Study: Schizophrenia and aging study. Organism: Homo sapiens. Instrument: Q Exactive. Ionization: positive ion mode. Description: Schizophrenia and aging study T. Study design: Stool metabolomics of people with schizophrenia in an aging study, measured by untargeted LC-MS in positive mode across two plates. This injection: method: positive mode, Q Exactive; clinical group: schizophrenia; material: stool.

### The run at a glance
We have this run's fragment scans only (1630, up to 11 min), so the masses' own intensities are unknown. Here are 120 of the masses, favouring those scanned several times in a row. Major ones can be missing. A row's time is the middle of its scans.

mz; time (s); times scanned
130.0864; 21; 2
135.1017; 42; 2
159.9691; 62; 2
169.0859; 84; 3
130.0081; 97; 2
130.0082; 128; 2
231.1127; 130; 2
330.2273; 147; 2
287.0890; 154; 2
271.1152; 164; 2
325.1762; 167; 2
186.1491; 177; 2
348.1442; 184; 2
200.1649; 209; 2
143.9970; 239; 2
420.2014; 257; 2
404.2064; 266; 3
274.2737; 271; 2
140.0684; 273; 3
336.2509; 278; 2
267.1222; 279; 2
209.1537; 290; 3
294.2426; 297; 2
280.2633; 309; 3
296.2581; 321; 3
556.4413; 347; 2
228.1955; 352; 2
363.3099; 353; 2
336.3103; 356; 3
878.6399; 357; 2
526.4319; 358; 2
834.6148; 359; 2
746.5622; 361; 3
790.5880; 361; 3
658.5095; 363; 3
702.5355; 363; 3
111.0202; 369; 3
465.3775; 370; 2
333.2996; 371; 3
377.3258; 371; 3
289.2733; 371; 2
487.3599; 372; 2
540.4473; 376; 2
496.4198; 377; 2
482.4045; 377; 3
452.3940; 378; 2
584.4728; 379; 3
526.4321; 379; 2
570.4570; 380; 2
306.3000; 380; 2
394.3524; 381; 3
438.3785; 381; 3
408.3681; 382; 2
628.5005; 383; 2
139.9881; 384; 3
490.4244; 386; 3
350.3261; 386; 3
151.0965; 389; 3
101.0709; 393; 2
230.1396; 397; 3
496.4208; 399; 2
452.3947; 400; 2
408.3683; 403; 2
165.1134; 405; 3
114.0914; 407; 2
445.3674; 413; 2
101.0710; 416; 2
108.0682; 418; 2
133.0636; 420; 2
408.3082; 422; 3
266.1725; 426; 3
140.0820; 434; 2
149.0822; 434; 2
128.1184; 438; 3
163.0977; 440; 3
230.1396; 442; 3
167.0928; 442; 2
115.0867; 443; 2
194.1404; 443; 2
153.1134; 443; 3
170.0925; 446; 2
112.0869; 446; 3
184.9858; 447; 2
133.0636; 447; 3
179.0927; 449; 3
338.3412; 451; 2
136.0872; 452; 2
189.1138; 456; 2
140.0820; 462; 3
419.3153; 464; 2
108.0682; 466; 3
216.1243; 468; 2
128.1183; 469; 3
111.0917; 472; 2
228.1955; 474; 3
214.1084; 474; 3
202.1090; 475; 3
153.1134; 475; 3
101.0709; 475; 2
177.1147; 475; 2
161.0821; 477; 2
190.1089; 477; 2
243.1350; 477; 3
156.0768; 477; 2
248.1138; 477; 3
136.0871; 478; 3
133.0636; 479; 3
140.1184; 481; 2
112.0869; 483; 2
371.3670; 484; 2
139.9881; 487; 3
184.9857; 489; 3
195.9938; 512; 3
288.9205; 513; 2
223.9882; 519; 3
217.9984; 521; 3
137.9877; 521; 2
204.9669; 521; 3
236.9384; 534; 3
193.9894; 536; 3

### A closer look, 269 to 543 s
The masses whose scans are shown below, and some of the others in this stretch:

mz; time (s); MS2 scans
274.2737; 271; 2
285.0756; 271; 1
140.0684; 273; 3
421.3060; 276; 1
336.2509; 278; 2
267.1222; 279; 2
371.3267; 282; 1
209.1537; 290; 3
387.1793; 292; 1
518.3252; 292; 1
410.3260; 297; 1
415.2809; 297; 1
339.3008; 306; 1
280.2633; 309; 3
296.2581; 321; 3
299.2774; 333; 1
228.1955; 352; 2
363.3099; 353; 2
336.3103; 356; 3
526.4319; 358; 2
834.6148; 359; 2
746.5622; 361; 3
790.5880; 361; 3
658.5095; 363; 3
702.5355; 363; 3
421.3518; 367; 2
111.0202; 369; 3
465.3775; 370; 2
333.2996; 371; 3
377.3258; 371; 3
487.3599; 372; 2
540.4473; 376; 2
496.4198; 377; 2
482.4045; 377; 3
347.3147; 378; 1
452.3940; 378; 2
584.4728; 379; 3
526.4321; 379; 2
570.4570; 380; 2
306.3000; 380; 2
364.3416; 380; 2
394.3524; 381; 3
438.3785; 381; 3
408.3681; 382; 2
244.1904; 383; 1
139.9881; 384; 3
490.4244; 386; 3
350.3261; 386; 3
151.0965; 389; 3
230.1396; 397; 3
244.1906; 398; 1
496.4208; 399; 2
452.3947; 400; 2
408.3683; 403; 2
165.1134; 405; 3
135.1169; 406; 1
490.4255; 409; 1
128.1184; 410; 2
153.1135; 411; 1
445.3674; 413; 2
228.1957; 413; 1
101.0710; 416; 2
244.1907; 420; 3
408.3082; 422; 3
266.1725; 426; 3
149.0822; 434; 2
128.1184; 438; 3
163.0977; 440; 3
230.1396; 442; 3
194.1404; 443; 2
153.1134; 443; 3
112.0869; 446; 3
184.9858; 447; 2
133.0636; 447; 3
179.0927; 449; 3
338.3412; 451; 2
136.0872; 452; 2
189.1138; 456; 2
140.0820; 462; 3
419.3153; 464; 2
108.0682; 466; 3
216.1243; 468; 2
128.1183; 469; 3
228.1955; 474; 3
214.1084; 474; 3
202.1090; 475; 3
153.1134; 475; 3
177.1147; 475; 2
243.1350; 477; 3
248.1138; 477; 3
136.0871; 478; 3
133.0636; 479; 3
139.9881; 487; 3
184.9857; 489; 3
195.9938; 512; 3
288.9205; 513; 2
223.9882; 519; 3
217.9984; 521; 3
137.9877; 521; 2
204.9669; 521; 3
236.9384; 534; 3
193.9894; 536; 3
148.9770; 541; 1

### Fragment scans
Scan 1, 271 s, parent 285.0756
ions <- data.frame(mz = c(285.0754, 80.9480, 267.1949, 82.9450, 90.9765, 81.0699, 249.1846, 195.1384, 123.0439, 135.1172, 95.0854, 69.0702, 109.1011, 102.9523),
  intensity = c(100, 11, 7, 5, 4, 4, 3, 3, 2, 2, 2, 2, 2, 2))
Low-mass fragments fit 123.0439 C7H7O2+, 81.0699 C6H9+, 69.0702 C5H9+.

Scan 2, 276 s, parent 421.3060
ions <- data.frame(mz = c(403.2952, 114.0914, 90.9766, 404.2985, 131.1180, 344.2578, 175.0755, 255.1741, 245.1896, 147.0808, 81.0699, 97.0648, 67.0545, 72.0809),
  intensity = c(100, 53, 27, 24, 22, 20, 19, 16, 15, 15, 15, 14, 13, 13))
Ion C24H41N2O4+, likely [M+H]+ of C24H40N2O4; structure open.
Fragment ions:
67.0545: C5H7+
72.0809: C4H10N+
81.0699: C6H9+
97.0648: C6H9O+
114.0914: C6H12NO+
131.1180: C6H15N2O+
147.0808: C10H11O+
175.0755: C11H11O2+
245.1896: C17H25O+
344.2578: C22H34NO2+ (C2H7NO2 lost)
403.2952: C24H39N2O3+ (H2O lost)

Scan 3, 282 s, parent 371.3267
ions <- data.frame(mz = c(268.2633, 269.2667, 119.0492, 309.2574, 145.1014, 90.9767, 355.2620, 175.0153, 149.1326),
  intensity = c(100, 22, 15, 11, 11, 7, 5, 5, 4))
Ion formula C21H43N2O3+; adduct and structure open.
Fragment ions:
119.0492: C8H7O+
145.1014: C11H13+
149.1326: C11H17+
268.2633: C17H34NO+

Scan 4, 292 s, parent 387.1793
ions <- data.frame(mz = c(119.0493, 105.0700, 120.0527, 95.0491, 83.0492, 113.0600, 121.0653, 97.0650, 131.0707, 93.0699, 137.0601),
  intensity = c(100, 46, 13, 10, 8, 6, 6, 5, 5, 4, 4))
Ion C22H27O6+, likely [M+H]+ of C22H26O6; structure open. Class: Benzene and substituted derivatives.
Fragment ions:
83.0492: C5H7O+
93.0699: C7H9+
95.0491: C6H7O+
97.0650: C6H9O+
105.0700: C8H9+
113.0600: C6H9O2+
119.0493: C8H7O+
121.0653: C8H9O+
131.0707: C6H11O3+
137.0601: C8H9O2+

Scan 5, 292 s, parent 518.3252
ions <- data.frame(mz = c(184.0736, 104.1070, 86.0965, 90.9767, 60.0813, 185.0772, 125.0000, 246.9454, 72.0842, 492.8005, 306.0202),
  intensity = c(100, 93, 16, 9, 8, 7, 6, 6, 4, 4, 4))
LPC 18:3, C26H48NO7P, [M+H]+; lysophosphatidylcholine by its class-specific fragments.
Fragment ions:
60.0813: C3H10N+
86.0965: C5H12N+
104.1070: C5H14NO+
125.0000: C2H6O4P+
184.0736: C5H15NO4P+

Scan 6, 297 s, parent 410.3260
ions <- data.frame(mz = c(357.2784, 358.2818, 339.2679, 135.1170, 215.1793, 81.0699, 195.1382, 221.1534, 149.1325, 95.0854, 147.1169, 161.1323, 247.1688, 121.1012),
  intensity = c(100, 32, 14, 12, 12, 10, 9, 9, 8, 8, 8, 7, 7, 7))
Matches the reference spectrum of Deoxycholic acid. Formula C24H40O4, ion [M+NH4]+, structure C(=O)(O)CCC(C)C1CCC2C3CCC4CC(O)CCC4(C)C3CC(O)C12C. Ambiguous: ChenoDeoxyCholic acid (CC(CCC(=O)O)C1CCC2C3C(O)CC4CC(O)CCC4(C)C3CCC12C) fits too. Class: Lipids and lipid-like molecules / Steroids and steroid derivatives.
Fragment ions:
81.0699: C6H9+
95.0854: C7H11+
121.1012: C9H13+
135.1170: C10H15+
147.1169: C11H15+
149.1325: C11H17+
161.1323: C12H17+
195.1382: C12H19O2+
215.1793: C16H23+
221.1534: C14H21O2+
339.2679: C24H35O+
357.2784: C24H37O2+ (2 H2O + NH3 lost)

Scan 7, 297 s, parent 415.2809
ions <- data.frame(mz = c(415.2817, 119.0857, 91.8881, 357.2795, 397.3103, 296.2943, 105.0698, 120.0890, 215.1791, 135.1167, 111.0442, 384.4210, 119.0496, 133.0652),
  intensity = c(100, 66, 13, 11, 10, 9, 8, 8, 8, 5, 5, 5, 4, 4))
Comes out with scan 6, and the two masses fit one molecule, C24H40O4, as [M+NH4]+ there and [M+Na]+ here. That would make the ion C24H40NaO4+.
Fragment ions:
105.0698: C8H9+
111.0442: C6H7O2+
119.0496: C8H7O+
119.0857: C9H11+
133.0652: C9H9O+
135.1167: C10H15+
215.1791: C16H23+
357.2795: C24H37O2+
415.2817: precursor
Ranked candidates for C24H40O4 [M+Na]+:
Deoxycholic acid, CC(CCC(=O)O)C1CCC2C3CCC4CC(O)CCC4(C)C3CC(O)C12C (0.19)
ChenoDeoxyCholic acid, CC(CCC(=O)O)C1CCC2C3C(O)CC4CC(O)CCC4(C)C3CCC12C (0.11)
other (0.70)

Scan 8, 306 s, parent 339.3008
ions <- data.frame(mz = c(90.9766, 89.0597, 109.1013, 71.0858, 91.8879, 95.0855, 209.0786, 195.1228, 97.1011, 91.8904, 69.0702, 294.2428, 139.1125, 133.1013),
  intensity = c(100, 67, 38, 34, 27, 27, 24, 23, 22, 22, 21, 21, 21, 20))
Losses from the precursor: C2H7N to 294.2428. Low-mass fragments fit 139.1125 C9H15O+, 133.1013 C10H13+, 109.1013 C8H13+, 97.1011 C7H13+, 95.0855 C7H11+, 89.0597 C4H9O2+, 71.0858 C5H11+, 69.0702 C5H9+.

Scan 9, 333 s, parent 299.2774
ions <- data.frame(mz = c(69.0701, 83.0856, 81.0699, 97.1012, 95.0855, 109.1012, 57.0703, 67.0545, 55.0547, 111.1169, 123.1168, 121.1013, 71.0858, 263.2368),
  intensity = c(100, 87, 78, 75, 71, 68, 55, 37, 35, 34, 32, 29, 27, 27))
Best ion formula, uncertain: C18H36NO2+. What was isolated is the M+1 isotope of that ion.

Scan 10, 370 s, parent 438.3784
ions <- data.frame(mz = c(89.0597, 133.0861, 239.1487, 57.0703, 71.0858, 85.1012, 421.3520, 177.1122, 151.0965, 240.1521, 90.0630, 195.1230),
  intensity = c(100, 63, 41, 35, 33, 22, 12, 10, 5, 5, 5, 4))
Ion C23H52NO6+, likely [M+NH4]+ of C23H48O6; structure open. Class: Organooxygen compounds.
Fragment ions:
57.0703: C4H9+
71.0858: C5H11+
85.1012: C6H13+
151.0965: C6H15O4+
195.1230: C8H19O5+
239.1487: C10H23O6+
421.3520: C23H49O6+ (NH3 lost)

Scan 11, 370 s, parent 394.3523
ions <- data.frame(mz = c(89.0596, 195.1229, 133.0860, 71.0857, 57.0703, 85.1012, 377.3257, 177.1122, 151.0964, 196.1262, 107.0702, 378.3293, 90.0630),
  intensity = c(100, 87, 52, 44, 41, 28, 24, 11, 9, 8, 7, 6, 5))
Ion C21H48NO5+, likely [M+NH4]+ of C21H44O5; structure open. Class: Organooxygen compounds.
Fragment ions:
57.0703: C4H9+
71.0857: C5H11+
85.1012: C6H13+
107.0702: C4H11O3+
151.0964: C6H15O4+
195.1229: C8H19O5+
377.3257: C21H45O5+ (NH3 lost)

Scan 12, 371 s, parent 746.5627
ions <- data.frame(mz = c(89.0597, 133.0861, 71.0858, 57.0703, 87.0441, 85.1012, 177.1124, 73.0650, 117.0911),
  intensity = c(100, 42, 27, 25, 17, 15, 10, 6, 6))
Ion C37H80NO13+, likely [M+NH4]+ of C37H76O13; structure open. Class: Organooxygen compounds.
Fragment ions:
57.0703: C4H9+
71.0858: C5H11+
73.0650: C4H9O+
85.1012: C6H13+
87.0441: C4H7O2+
89.0597: C4H9O2+
117.0911: C6H13O2+
133.0861: C6H13O3+
177.1124: C8H17O4+

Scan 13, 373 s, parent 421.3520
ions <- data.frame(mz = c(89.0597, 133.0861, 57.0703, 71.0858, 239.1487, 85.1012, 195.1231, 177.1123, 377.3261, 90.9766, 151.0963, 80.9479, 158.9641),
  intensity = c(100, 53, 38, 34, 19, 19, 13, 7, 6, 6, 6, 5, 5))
Ion C23H49O6+, likely [M+H]+ of C23H48O6; structure open. Class: Organooxygen compounds.
Fragment ions:
57.0703: C4H9+
71.0858: C5H11+
85.1012: C6H13+
151.0963: C6H15O4+
195.1231: C8H19O5+
239.1487: C10H23O6+
377.3261: C21H45O5+ (C2H4O lost)
Ranked candidates for C23H48O6 [M+H]+:
2-[2-[2-[2-(2-tridecoxyethoxy)ethoxy]ethoxy]ethoxy]ethanol, CCCCCCCCCCCCCOCCOCCOCCOCCOCCO (0.48)
other (0.52)

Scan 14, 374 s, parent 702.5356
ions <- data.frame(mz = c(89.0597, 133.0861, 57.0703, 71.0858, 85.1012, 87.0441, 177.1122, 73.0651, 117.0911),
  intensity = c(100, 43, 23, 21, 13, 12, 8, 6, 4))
Ion C35H76NO12+, likely [M+NH4]+ of C35H72O12; structure open. Class: Organooxygen compounds.
Fragment ions:
57.0703: C4H9+
71.0858: C5H11+
73.0651: C4H9O+
85.1012: C6H13+
87.0441: C4H7O2+
89.0597: C4H9O2+
117.0911: C6H13O2+
133.0861: C6H13O3+
177.1122: C8H17O4+

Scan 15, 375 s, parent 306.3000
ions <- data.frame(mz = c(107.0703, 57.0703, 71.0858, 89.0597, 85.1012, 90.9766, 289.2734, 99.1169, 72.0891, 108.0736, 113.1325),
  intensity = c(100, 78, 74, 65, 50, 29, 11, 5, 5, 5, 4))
Ion C17H40NO3+, likely [M+NH4]+ of C17H36O3; structure open. Class: Organooxygen compounds.
Fragment ions:
57.0703: C4H9+
71.0858: C5H11+
85.1012: C6H13+
99.1169: C7H15+
107.0703: C4H11O3+
113.1325: C8H17+
289.2734: C17H37O3+ (NH3 lost)
Ranked candidates for C17H36O3 [M+NH4]+:
2-(2-tridecoxyethoxy)ethanol, CCCCCCCCCCCCCOCCOCCO (0.17)
other (0.83)

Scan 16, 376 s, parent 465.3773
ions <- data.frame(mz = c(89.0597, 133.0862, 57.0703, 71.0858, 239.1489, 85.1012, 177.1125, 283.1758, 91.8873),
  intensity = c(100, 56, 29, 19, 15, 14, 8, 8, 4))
Ion C25H53O7+, likely [M+H]+ of C25H52O7; structure open. Class: Organooxygen compounds.
Fragment ions:
57.0703: C4H9+
71.0858: C5H11+
85.1012: C6H13+
239.1489: C10H23O6+
283.1758: C12H27O7+

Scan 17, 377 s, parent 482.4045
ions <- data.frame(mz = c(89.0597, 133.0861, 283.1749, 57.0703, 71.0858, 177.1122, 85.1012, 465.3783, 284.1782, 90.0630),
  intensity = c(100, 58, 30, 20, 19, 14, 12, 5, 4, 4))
Ion C25H56NO7+, likely [M+NH4]+ of C25H52O7; structure open. Class: Organooxygen compounds.
Fragment ions:
57.0703: C4H9+
71.0858: C5H11+
85.1012: C6H13+
283.1749: C12H27O7+
465.3783: C25H53O7+ (NH3 lost)

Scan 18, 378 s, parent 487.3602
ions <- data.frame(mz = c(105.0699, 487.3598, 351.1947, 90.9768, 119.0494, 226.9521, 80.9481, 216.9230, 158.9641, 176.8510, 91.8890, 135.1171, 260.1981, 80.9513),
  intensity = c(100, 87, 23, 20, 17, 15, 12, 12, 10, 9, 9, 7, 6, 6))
Comes out with scan 16, and the two masses fit one molecule, C25H52O7, as [M+H]+ there and [M+Na]+ here. That would make the ion C25H52NaO7+.
Fragment ions:
105.0699: C8H9+
119.0494: C8H7O+
135.1171: C10H15+
487.3598: precursor

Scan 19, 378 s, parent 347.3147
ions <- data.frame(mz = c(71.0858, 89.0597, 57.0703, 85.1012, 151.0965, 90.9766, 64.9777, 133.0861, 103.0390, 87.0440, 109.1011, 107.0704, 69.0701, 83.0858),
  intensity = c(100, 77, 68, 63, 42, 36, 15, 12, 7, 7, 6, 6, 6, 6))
Tentatively 2-[2-(2-tetradecoxyethoxy)ethoxy]ethanol, CCCCCCCCCCCCCCOCCOCCOCCO or a related isomer (C20H42O4, [M+H]+). Class: Organooxygen compounds.
Fragment ions:
57.0703: C4H9+
69.0701: C5H9+
71.0858: C5H11+
83.0858: C6H11+
85.1012: C6H13+
87.0440: C4H7O2+
103.0390: C4H7O3+
107.0704: C4H11O3+
109.1011: C8H13+
151.0965: C6H15O4+

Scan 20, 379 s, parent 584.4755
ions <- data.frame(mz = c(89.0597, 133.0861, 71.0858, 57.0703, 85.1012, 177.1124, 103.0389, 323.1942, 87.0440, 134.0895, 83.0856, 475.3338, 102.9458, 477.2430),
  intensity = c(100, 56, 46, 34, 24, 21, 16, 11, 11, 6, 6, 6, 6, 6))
Ion C30H66NO9+, likely [M+NH4]+ of C30H62O9; structure open. Class: Organooxygen compounds.
Fragment ions:
57.0703: C4H9+
71.0858: C5H11+
83.0856: C6H11+
85.1012: C6H13+
87.0440: C4H7O2+
89.0597: C4H9O2+
103.0389: C4H7O3+
133.0861: C6H13O3+
177.1124: C8H17O4+
Ranked candidates for C30H62O9 [M+NH4]+:
CCCCCCCCCCCCCCOCCOCCOCCOCCOCCOCCOCCOCCO (0.50)
other (0.50)

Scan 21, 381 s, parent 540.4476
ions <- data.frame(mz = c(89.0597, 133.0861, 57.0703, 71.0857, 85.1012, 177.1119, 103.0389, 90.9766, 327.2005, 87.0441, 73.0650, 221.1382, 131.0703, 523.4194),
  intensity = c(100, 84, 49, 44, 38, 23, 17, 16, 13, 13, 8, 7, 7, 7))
Ion C28H62NO8+, likely [M+NH4]+ of C28H58O8; structure open. Class: Organooxygen compounds.
Fragment ions:
57.0703: C4H9+
71.0857: C5H11+
73.0650: C4H9O+
85.1012: C6H13+
87.0441: C4H7O2+
103.0389: C4H7O3+
131.0703: C6H11O3+
327.2005: C14H31O8+
523.4194: C28H59O8+ (NH3 lost)
Ranked candidates for C28H58O8 [M+NH4]+:
CCCCCCCCCCCCCCOCCOCCOCCOCCOCCOCCOCCO (0.48)
other (0.52)

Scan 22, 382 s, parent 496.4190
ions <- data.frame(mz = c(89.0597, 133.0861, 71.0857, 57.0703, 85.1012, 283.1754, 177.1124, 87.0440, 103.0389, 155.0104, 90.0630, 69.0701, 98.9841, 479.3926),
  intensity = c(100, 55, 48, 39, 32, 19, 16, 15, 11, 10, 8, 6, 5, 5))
Ion C26H58NO7+, likely [M+NH4]+ of C26H54O7; structure open. Class: Organooxygen compounds.
Fragment ions:
57.0703: C4H9+
69.0701: C5H9+
71.0857: C5H11+
85.1012: C6H13+
87.0440: C4H7O2+
103.0389: C4H7O3+
283.1754: C12H27O7+
479.3926: C26H55O7+ (NH3 lost)
Ranked candidates for C26H54O7 [M+NH4]+:
3,6,9,12,15,18-Hexaoxadotriacontan-1-ol, CCCCCCCCCCCCCCOCCOCCOCCOCCOCCOCCO (0.48)
other (0.52)

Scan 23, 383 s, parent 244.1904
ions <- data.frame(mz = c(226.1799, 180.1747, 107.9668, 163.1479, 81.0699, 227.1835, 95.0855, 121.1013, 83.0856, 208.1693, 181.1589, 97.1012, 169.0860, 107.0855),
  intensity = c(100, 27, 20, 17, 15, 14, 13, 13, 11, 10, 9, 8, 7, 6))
Ion C13H26NO3+, likely [M+H]+ of C13H25NO3; structure open. Class: Fatty Acyls.
Fragment ions:
81.0699: C6H9+
83.0856: C6H11+
95.0855: C7H11+
97.1012: C7H13+
107.0855: C8H11+
121.1013: C9H13+
163.1479: C12H19+
180.1747: C12H22N+ (CH2O2 + H2O lost)
181.1589: C12H21O+ (CH5NO2 lost)
208.1693: C13H22NO+ (2 H2O lost)
226.1799: C13H24NO2+ (H2O lost)
Ranked candidates for C13H25NO3 [M+H]+:
13-amino-13-oxotridecanoic acid, NC(=O)CCCCCCCCCCCC(=O)O (in silico) (0.21)
other (0.79)

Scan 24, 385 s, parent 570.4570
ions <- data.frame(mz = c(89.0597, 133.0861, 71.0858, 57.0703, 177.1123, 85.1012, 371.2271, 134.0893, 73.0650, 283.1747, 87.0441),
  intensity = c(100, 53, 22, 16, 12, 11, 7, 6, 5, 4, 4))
Ion C29H64NO9+, likely [M+NH4]+ of C29H60O9; structure open. Class: Organooxygen compounds.
Fragment ions:
57.0703: C4H9+
71.0858: C5H11+
73.0650: C4H9O+
85.1012: C6H13+
87.0441: C4H7O2+
89.0597: C4H9O2+
133.0861: C6H13O3+
177.1123: C8H17O4+
283.1747: C12H27O7+
371.2271: C16H35O9+
Ranked candidates for C29H60O9 [M+NH4]+:
CCCCCCCCCCCC(C)OCCOCCOCCOCCOCCOCCOCCOCCO (0.26)
CCCCCCCCCCCCCOCCOCCOCCOCCOCCOCCOCCOCCO (0.14)
CCCCCCCCCCC(CC)OCCOCCOCCOCCOCCOCCOCCOCCO (in silico) (0.04)
CCCCCCC(CCCCCC)OCCOCCOCCOCCOCCOCCOCCOCCO (in silico) (0.03)
other (0.53)

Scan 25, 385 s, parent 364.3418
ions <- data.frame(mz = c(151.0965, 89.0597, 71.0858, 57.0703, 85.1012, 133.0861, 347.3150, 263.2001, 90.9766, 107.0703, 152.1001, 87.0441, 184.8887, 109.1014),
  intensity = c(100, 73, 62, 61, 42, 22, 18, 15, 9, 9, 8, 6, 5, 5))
Elutes with scan 19, and the two masses fit one molecule, C20H42O4, as [M+H]+ there and [M+NH4]+ here. The ion is then C20H46NO4+.
Fragment ions:
57.0703: C4H9+
71.0858: C5H11+
85.1012: C6H13+
87.0441: C4H7O2+
107.0703: C4H11O3+
109.1014: C8H13+
151.0965: C6H15O4+
347.3150: C20H43O4+ (NH3 lost)
Ranked candidates for C20H42O4 [M+NH4]+:
2-[2-(2-tetradecoxyethoxy)ethoxy]ethanol, CCCCCCCCCCCCCCOCCOCCOCCO (0.44)
other (0.56)

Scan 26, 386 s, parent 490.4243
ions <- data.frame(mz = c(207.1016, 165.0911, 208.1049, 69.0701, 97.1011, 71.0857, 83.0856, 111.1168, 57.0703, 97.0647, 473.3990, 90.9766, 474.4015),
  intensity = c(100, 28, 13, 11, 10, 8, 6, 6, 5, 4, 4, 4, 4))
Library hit: alpha-TOCHOPHERYL ACETATE; C31H52O3; [M+NH4]+; CC(=O)Oc1c(C)c(C)c2c(c1C)CCC(C)(CCCC(C)CCCC(C)CCCC(C)C)O2. The spectrum does not place double bonds or branches. Belongs to Lipids and lipid-like molecules / Prenol lipids.
Fragment ions:
57.0703: C4H9+
69.0701: C5H9+
71.0857: C5H11+
83.0856: C6H11+
97.1011: C7H13+
111.1168: C8H15+
165.0911: C10H13O2+
207.1016: C12H15O3+

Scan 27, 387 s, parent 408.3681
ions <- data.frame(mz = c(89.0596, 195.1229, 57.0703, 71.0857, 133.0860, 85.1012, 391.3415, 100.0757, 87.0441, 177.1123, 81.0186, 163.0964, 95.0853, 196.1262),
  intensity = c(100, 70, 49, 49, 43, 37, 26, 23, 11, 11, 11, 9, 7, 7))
Ion formula C22H50NO5+; adduct and structure open. Class: Organooxygen compounds.
Fragment ions:
57.0703: C4H9+
71.0857: C5H11+
85.1012: C6H13+
87.0441: C4H7O2+
95.0853: C7H11+
163.0964: C7H15O4+
195.1229: C8H19O5+
391.3415: C22H47O5+ (NH3 lost)

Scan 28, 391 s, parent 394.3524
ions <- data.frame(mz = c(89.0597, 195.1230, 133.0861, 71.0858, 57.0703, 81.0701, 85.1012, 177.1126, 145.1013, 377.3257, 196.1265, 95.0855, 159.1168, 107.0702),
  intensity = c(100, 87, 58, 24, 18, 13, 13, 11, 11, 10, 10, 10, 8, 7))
Ion C21H48NO5+, likely [M+NH4]+ of C21H44O5; structure open. Class: Organooxygen compounds.
Fragment ions:
57.0703: C4H9+
71.0858: C5H11+
81.0701: C6H9+
85.1012: C6H13+
95.0855: C7H11+
107.0702: C4H11O3+
145.1013: C11H13+
159.1168: C12H15+
195.1230: C8H19O5+
377.3257: C21H45O5+ (NH3 lost)

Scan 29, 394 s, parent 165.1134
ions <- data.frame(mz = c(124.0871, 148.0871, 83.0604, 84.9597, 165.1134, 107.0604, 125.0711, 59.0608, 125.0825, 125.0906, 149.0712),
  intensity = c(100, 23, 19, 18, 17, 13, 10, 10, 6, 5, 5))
Ion formula C8H13N4+; adduct and structure open.
Fragment ions:
59.0608: C2H7N2+
83.0604: C4H7N2+ (C4H6N2 lost)
107.0604: C6H7N2+ (C2H6N2 lost)
124.0871: C6H10N3+ (C2H3N lost)
125.0825: C5H9N4+ (C3H4 lost)
148.0871: C8H10N3+ (NH3 lost)
165.1134: precursor

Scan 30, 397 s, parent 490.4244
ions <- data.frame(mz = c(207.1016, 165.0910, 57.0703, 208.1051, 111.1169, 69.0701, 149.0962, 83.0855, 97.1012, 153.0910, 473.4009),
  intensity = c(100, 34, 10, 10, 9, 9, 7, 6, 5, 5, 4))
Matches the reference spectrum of alpha-TOCHOPHERYL ACETATE. Formula C31H52O3, ion [M+NH4]+, structure CC(=O)Oc1c(C)c(C)c2c(c1C)CCC(C)(CCCC(C)CCCC(C)CCCC(C)C)O2. Chain isomers are possible. Belongs to Lipids and lipid-like molecules > Prenol lipids.
Fragment ions:
57.0703: C4H9+
69.0701: C5H9+
83.0855: C6H11+
97.1012: C7H13+
111.1169: C8H15+
149.0962: C10H13O+
153.0910: C9H13O2+
165.0910: C10H13O2+
207.1016: C12H15O3+

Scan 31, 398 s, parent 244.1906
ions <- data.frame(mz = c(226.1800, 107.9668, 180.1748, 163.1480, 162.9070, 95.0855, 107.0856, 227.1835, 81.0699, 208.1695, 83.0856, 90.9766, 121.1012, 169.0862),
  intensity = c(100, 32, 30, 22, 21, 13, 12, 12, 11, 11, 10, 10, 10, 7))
Ion C13H26NO3+, likely [M+H]+ of C13H25NO3; structure open. Class: Fatty Acyls.
Fragment ions:
81.0699: C6H9+
83.0856: C6H11+
95.0855: C7H11+
107.0856: C8H11+
121.1012: C9H13+
163.1480: C12H19+
180.1748: C12H22N+ (CH2O2 + H2O lost)
208.1695: C13H22NO+ (2 H2O lost)
226.1800: C13H24NO2+ (H2O lost)
Ranked candidates for C13H25NO3 [M+H]+:
13-amino-13-oxotridecanoic acid, NC(=O)CCCCCCCCCCCC(=O)O (in silico) (0.21)
other (0.79)

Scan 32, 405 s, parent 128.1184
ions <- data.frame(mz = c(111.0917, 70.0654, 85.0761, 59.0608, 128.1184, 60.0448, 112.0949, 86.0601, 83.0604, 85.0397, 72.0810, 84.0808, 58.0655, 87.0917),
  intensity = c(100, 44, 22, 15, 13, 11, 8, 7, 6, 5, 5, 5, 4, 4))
Ion formula C6H14N3+; adduct and structure open.
Fragment ions:
58.0655: C3H8N+ (C3H6N2 lost)
59.0608: C2H7N2+ (C4H7N lost)
70.0654: C4H8N+ (C2H6N2 lost)
72.0810: C4H10N+ (C2H4N2 lost)
83.0604: C4H7N2+ (C2H7N lost)
84.0808: C5H10N+ (CH4N2 lost)
85.0761: C4H9N2+ (C2H5N lost)
87.0917: C4H11N2+ (C2H3N lost)
111.0917: C6H11N2+ (NH3 lost)
128.1184: precursor
Ranked candidates for C6H13N3 [M+H]+:
2-(2-methyl-4,5-dihydroimidazol-1-yl)ethanamine, CC1=NCCN1CCN (0.10)
other (0.90)

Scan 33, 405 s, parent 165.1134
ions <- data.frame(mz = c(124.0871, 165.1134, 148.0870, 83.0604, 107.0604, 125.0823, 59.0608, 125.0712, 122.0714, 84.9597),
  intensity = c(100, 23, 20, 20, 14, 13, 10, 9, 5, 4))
Ion formula C8H13N4+; adduct and structure open.
Fragment ions:
59.0608: C2H7N2+
83.0604: C4H7N2+ (C4H6N2 lost)
107.0604: C6H7N2+ (C2H6N2 lost)
122.0714: C6H8N3+ (C2H5N lost)
124.0871: C6H10N3+ (C2H3N lost)
125.0823: C5H9N4+ (C3H4 lost)
148.0870: C8H10N3+ (NH3 lost)
165.1134: precursor

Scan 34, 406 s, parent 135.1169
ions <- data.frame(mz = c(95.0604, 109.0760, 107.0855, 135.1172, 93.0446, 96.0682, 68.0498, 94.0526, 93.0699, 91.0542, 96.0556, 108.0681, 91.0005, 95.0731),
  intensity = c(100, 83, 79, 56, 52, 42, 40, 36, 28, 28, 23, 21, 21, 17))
Best ion formula, uncertain: C10H15+. The call may need more than this one scan. Much of the strong signal is not assigned to this ion.

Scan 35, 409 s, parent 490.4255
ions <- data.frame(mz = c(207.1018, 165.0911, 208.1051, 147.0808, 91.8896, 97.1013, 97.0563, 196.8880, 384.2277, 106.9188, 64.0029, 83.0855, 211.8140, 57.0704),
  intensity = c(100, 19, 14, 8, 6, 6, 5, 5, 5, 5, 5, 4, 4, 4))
Tentative: alpha-TOCHOPHERYL ACETATE (C31H52O3, [M+NH4]+), CC(=O)Oc1c(C)c(C)c2c(c1C)CCC(C)(CCCC(C)CCCC(C)CCCC(C)C)O2, or a close isomer. Chain isomers are possible. Class: Lipids and lipid-like molecules / Prenol lipids.
Fragment ions:
57.0704: C4H9+
83.0855: C6H11+
97.1013: C7H13+
147.0808: C10H11O+
165.0911: C10H13O2+
207.1018: C12H15O3+

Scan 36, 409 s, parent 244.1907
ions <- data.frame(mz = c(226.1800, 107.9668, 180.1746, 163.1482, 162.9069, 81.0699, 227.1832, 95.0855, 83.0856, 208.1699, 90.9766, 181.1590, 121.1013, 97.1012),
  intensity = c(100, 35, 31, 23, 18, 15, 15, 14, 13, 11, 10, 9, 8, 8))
Ion C13H26NO3+, likely [M+H]+ of C13H25NO3; structure open. Class: Fatty Acyls.
Fragment ions:
81.0699: C6H9+
83.0856: C6H11+
95.0855: C7H11+
97.1012: C7H13+
121.1013: C9H13+
163.1482: C12H19+
180.1746: C12H22N+ (CH2O2 + H2O lost)
181.1590: C12H21O+ (CH5NO2 lost)
208.1699: C13H22NO+ (2 H2O lost)
226.1800: C13H24NO2+ (H2O lost)
Ranked candidates for C13H25NO3 [M+H]+:
13-amino-13-oxotridecanoic acid, NC(=O)CCCCCCCCCCCC(=O)O (in silico) (0.13)
N-Undecanoylglycine, CCCCCCCCCCC(=O)NCC(=O)O (0.05)
other (0.82)

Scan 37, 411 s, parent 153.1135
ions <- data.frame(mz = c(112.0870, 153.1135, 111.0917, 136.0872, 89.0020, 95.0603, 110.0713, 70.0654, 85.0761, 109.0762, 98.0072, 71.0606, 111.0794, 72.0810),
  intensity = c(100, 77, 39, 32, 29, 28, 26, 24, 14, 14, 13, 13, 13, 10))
Ion formula C7H13N4+; adduct and structure open.
Fragment ions:
70.0654: C4H8N+ (C3H5N3 lost)
71.0606: C3H7N2+ (C4H6N2 lost)
72.0810: C4H10N+ (C3H3N3 lost)
85.0761: C4H9N2+ (C3H4N2 lost)
95.0603: C5H7N2+ (C2H6N2 lost)
109.0762: C6H9N2+ (CH4N2 lost)
110.0713: C5H8N3+ (C2H5N lost)
111.0917: C6H11N2+ (CH2N2 lost)
112.0870: C5H10N3+ (C2H3N lost)
136.0872: C7H10N3+ (NH3 lost)
153.1135: precursor

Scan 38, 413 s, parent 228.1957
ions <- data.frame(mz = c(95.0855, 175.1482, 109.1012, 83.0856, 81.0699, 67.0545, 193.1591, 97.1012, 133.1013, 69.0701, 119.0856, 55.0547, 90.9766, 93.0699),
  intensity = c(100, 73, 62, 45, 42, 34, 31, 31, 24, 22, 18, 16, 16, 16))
Ion formula C13H26NO2+; adduct and structure open. Class: Fatty Acyls.
Fragment ions:
55.0547: C4H7+
67.0545: C5H7+
69.0701: C5H9+
81.0699: C6H9+
83.0856: C6H11+
93.0699: C7H9+
95.0855: C7H11+
97.1012: C7H13+
109.1012: C8H13+
119.0856: C9H11+
133.1013: C10H13+
175.1482: C13H19+ (2 H2O + NH3 lost)
193.1591: C13H21O+ (H2O + NH3 lost)

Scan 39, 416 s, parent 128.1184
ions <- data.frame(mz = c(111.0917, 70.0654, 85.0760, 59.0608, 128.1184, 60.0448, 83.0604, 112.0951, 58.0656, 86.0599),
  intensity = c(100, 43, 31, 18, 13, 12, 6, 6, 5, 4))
Ion formula C6H14N3+; adduct and structure open.
Fragment ions:
58.0656: C3H8N+ (C3H6N2 lost)
59.0608: C2H7N2+ (C4H7N lost)
70.0654: C4H8N+ (C2H6N2 lost)
83.0604: C4H7N2+ (C2H7N lost)
85.0760: C4H9N2+ (C2H5N lost)
111.0917: C6H11N2+ (NH3 lost)
128.1184: precursor
Ranked candidates for C6H13N3 [M+H]+:
2-(2-methyl-4,5-dihydroimidazol-1-yl)ethanamine, CC1=NCCN1CCN (0.10)
other (0.90)

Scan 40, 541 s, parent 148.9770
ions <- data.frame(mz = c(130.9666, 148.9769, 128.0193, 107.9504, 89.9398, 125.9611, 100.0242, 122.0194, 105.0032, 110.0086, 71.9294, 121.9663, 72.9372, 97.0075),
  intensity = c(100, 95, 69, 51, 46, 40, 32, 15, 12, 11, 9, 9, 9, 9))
Reads as inorganic or metal-containing ion.

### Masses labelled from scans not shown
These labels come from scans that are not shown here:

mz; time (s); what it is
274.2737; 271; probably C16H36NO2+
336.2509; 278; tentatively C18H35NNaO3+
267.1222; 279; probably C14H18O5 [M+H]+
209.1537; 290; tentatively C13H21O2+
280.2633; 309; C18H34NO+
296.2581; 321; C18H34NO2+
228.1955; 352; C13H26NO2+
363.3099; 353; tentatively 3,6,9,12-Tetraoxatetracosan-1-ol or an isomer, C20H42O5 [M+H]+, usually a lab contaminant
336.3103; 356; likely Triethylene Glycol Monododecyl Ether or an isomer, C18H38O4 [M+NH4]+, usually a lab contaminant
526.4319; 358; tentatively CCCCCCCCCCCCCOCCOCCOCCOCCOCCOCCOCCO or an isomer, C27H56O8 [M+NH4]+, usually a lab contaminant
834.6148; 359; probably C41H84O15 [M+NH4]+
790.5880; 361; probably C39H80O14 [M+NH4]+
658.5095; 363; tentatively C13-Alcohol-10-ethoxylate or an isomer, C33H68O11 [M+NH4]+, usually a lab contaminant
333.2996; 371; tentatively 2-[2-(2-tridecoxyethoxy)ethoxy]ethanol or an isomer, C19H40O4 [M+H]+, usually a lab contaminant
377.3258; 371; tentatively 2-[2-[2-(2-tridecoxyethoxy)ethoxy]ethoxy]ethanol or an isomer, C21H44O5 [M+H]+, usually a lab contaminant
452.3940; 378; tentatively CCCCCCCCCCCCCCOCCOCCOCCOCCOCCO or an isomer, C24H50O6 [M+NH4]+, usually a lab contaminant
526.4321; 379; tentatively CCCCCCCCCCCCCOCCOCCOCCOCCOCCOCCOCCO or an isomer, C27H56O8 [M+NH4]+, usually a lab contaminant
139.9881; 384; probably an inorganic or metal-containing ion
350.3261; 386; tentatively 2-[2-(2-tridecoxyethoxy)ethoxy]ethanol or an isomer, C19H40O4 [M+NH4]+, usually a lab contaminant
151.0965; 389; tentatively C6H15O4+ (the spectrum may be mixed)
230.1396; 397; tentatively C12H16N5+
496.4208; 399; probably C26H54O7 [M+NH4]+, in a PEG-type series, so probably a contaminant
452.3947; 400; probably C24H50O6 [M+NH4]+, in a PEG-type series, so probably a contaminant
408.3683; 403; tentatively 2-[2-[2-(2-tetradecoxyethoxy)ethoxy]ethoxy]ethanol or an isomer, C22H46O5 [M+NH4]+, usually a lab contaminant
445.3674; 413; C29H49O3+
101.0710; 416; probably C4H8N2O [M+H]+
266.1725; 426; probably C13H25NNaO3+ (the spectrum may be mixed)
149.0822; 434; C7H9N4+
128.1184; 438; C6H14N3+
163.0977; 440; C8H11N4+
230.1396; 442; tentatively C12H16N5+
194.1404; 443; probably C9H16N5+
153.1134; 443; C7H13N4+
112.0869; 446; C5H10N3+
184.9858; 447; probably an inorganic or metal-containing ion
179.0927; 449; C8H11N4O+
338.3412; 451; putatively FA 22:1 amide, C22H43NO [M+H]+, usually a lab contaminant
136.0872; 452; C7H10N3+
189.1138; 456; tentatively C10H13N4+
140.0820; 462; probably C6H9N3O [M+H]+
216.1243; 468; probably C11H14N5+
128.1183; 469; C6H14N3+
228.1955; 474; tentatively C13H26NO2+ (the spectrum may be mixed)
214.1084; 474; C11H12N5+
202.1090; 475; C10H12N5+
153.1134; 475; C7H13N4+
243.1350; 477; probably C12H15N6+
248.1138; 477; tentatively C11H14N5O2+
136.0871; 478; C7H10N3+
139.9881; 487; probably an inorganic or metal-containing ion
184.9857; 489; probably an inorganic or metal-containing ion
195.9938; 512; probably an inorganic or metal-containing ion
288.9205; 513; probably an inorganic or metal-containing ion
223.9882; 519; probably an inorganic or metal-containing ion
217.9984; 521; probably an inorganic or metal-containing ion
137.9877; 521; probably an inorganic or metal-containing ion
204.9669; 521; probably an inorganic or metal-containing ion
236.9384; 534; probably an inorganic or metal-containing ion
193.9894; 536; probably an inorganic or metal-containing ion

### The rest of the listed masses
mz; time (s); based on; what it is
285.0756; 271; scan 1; unassigned
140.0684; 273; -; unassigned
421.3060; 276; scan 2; probably C24H40N2O4 [M+H]+
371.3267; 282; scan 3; C21H43N2O3+
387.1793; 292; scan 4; probably C22H26O6 [M+H]+
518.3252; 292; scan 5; LPC 18:3, C26H48NO7P [M+H]+
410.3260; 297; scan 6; putatively Deoxycholic acid or an isomer, C24H40O4 [M+NH4]+
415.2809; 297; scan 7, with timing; probably [M+Na]+ of the molecule that gives 410.3260 (putatively Deoxycholic acid or an isomer)
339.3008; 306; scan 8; unassigned
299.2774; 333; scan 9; perhaps an isotope peak of C18H36NO2+
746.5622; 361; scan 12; probably C37H76O13 [M+NH4]+
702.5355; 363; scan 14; probably C35H72O12 [M+NH4]+
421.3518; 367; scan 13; probably C23H48O6 [M+H]+, in a PEG-type series, so probably a contaminant
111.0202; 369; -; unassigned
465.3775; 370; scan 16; probably C25H52O7 [M+H]+, in a PEG-type series, so probably a contaminant
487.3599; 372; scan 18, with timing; probably [M+Na]+ of the molecule that gives 465.3775 (C25H52O7), in a PEG-type series, so probably a contaminant
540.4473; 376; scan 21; probably C28H58O8 [M+NH4]+, in a PEG-type series, so probably a contaminant
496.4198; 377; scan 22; probably C26H54O7 [M+NH4]+, in a PEG-type series, so probably a contaminant
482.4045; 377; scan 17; probably C25H52O7 [M+NH4]+, in a PEG-type series, so probably a contaminant
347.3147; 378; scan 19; tentatively 2-[2-(2-tetradecoxyethoxy)ethoxy]ethanol or an isomer, C20H42O4 [M+H]+, usually a lab contaminant
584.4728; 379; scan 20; probably C30H62O9 [M+NH4]+, in a PEG-type series, so probably a contaminant
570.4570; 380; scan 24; probably C29H60O9 [M+NH4]+, in a PEG-type series, so probably a contaminant
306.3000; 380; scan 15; probably C17H36O3 [M+NH4]+, in a PEG-type series, so probably a contaminant
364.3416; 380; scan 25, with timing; probably [M+NH4]+ of the molecule that gives 347.3147 (tentatively 2-[2-(2-tetradecoxyethoxy)ethoxy]ethanol or an isomer), usually a lab contaminant
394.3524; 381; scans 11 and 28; probably C21H44O5 [M+NH4]+, in a PEG-type series, so probably a contaminant
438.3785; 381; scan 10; probably C23H48O6 [M+NH4]+, in a PEG-type series, so probably a contaminant
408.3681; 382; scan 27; C22H50NO5+, in a PEG-type series, so probably a contaminant
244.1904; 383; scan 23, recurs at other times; probably C13H25NO3 [M+H]+ (perhaps background, or a peak's tail)
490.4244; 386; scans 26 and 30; putatively alpha-TOCHOPHERYL ACETATE or an isomer, C31H52O3 [M+NH4]+
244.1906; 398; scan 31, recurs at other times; probably C13H25NO3 [M+H]+ (perhaps background, or a peak's tail)
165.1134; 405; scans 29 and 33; C8H13N4+
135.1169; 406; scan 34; tentatively C10H15+ (the spectrum may be mixed)
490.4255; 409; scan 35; tentatively alpha-TOCHOPHERYL ACETATE or an isomer, C31H52O3 [M+NH4]+
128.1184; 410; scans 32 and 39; C6H14N3+
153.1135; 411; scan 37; C7H13N4+
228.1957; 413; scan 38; C13H26NO2+
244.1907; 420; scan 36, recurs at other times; probably C13H25NO3 [M+H]+ (perhaps background, or a peak's tail)
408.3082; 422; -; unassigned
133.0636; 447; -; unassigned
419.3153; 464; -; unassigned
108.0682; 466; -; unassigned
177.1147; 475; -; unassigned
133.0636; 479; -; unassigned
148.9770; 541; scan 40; probably an inorganic or metal-containing ion

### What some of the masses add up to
- At 297 s, 2 masses probably come from one molecule, putatively Deoxycholic acid or an isomer (C24H40O4): 410.3260 [M+NH4]+ and 415.2809 [M+Na]+.
- At 370 s, 2 masses probably come from one molecule, C25H52O7, in a PEG-type series, so probably a contaminant: 465.3775 [M+H]+ and 487.3599 [M+Na]+.
- At 378 s, 2 masses probably come from one molecule, tentatively 2-[2-(2-tetradecoxyethoxy)ethoxy]ethanol or an isomer (C20H42O4), usually a lab contaminant: 347.3147 [M+H]+ and 364.3416 [M+NH4]+.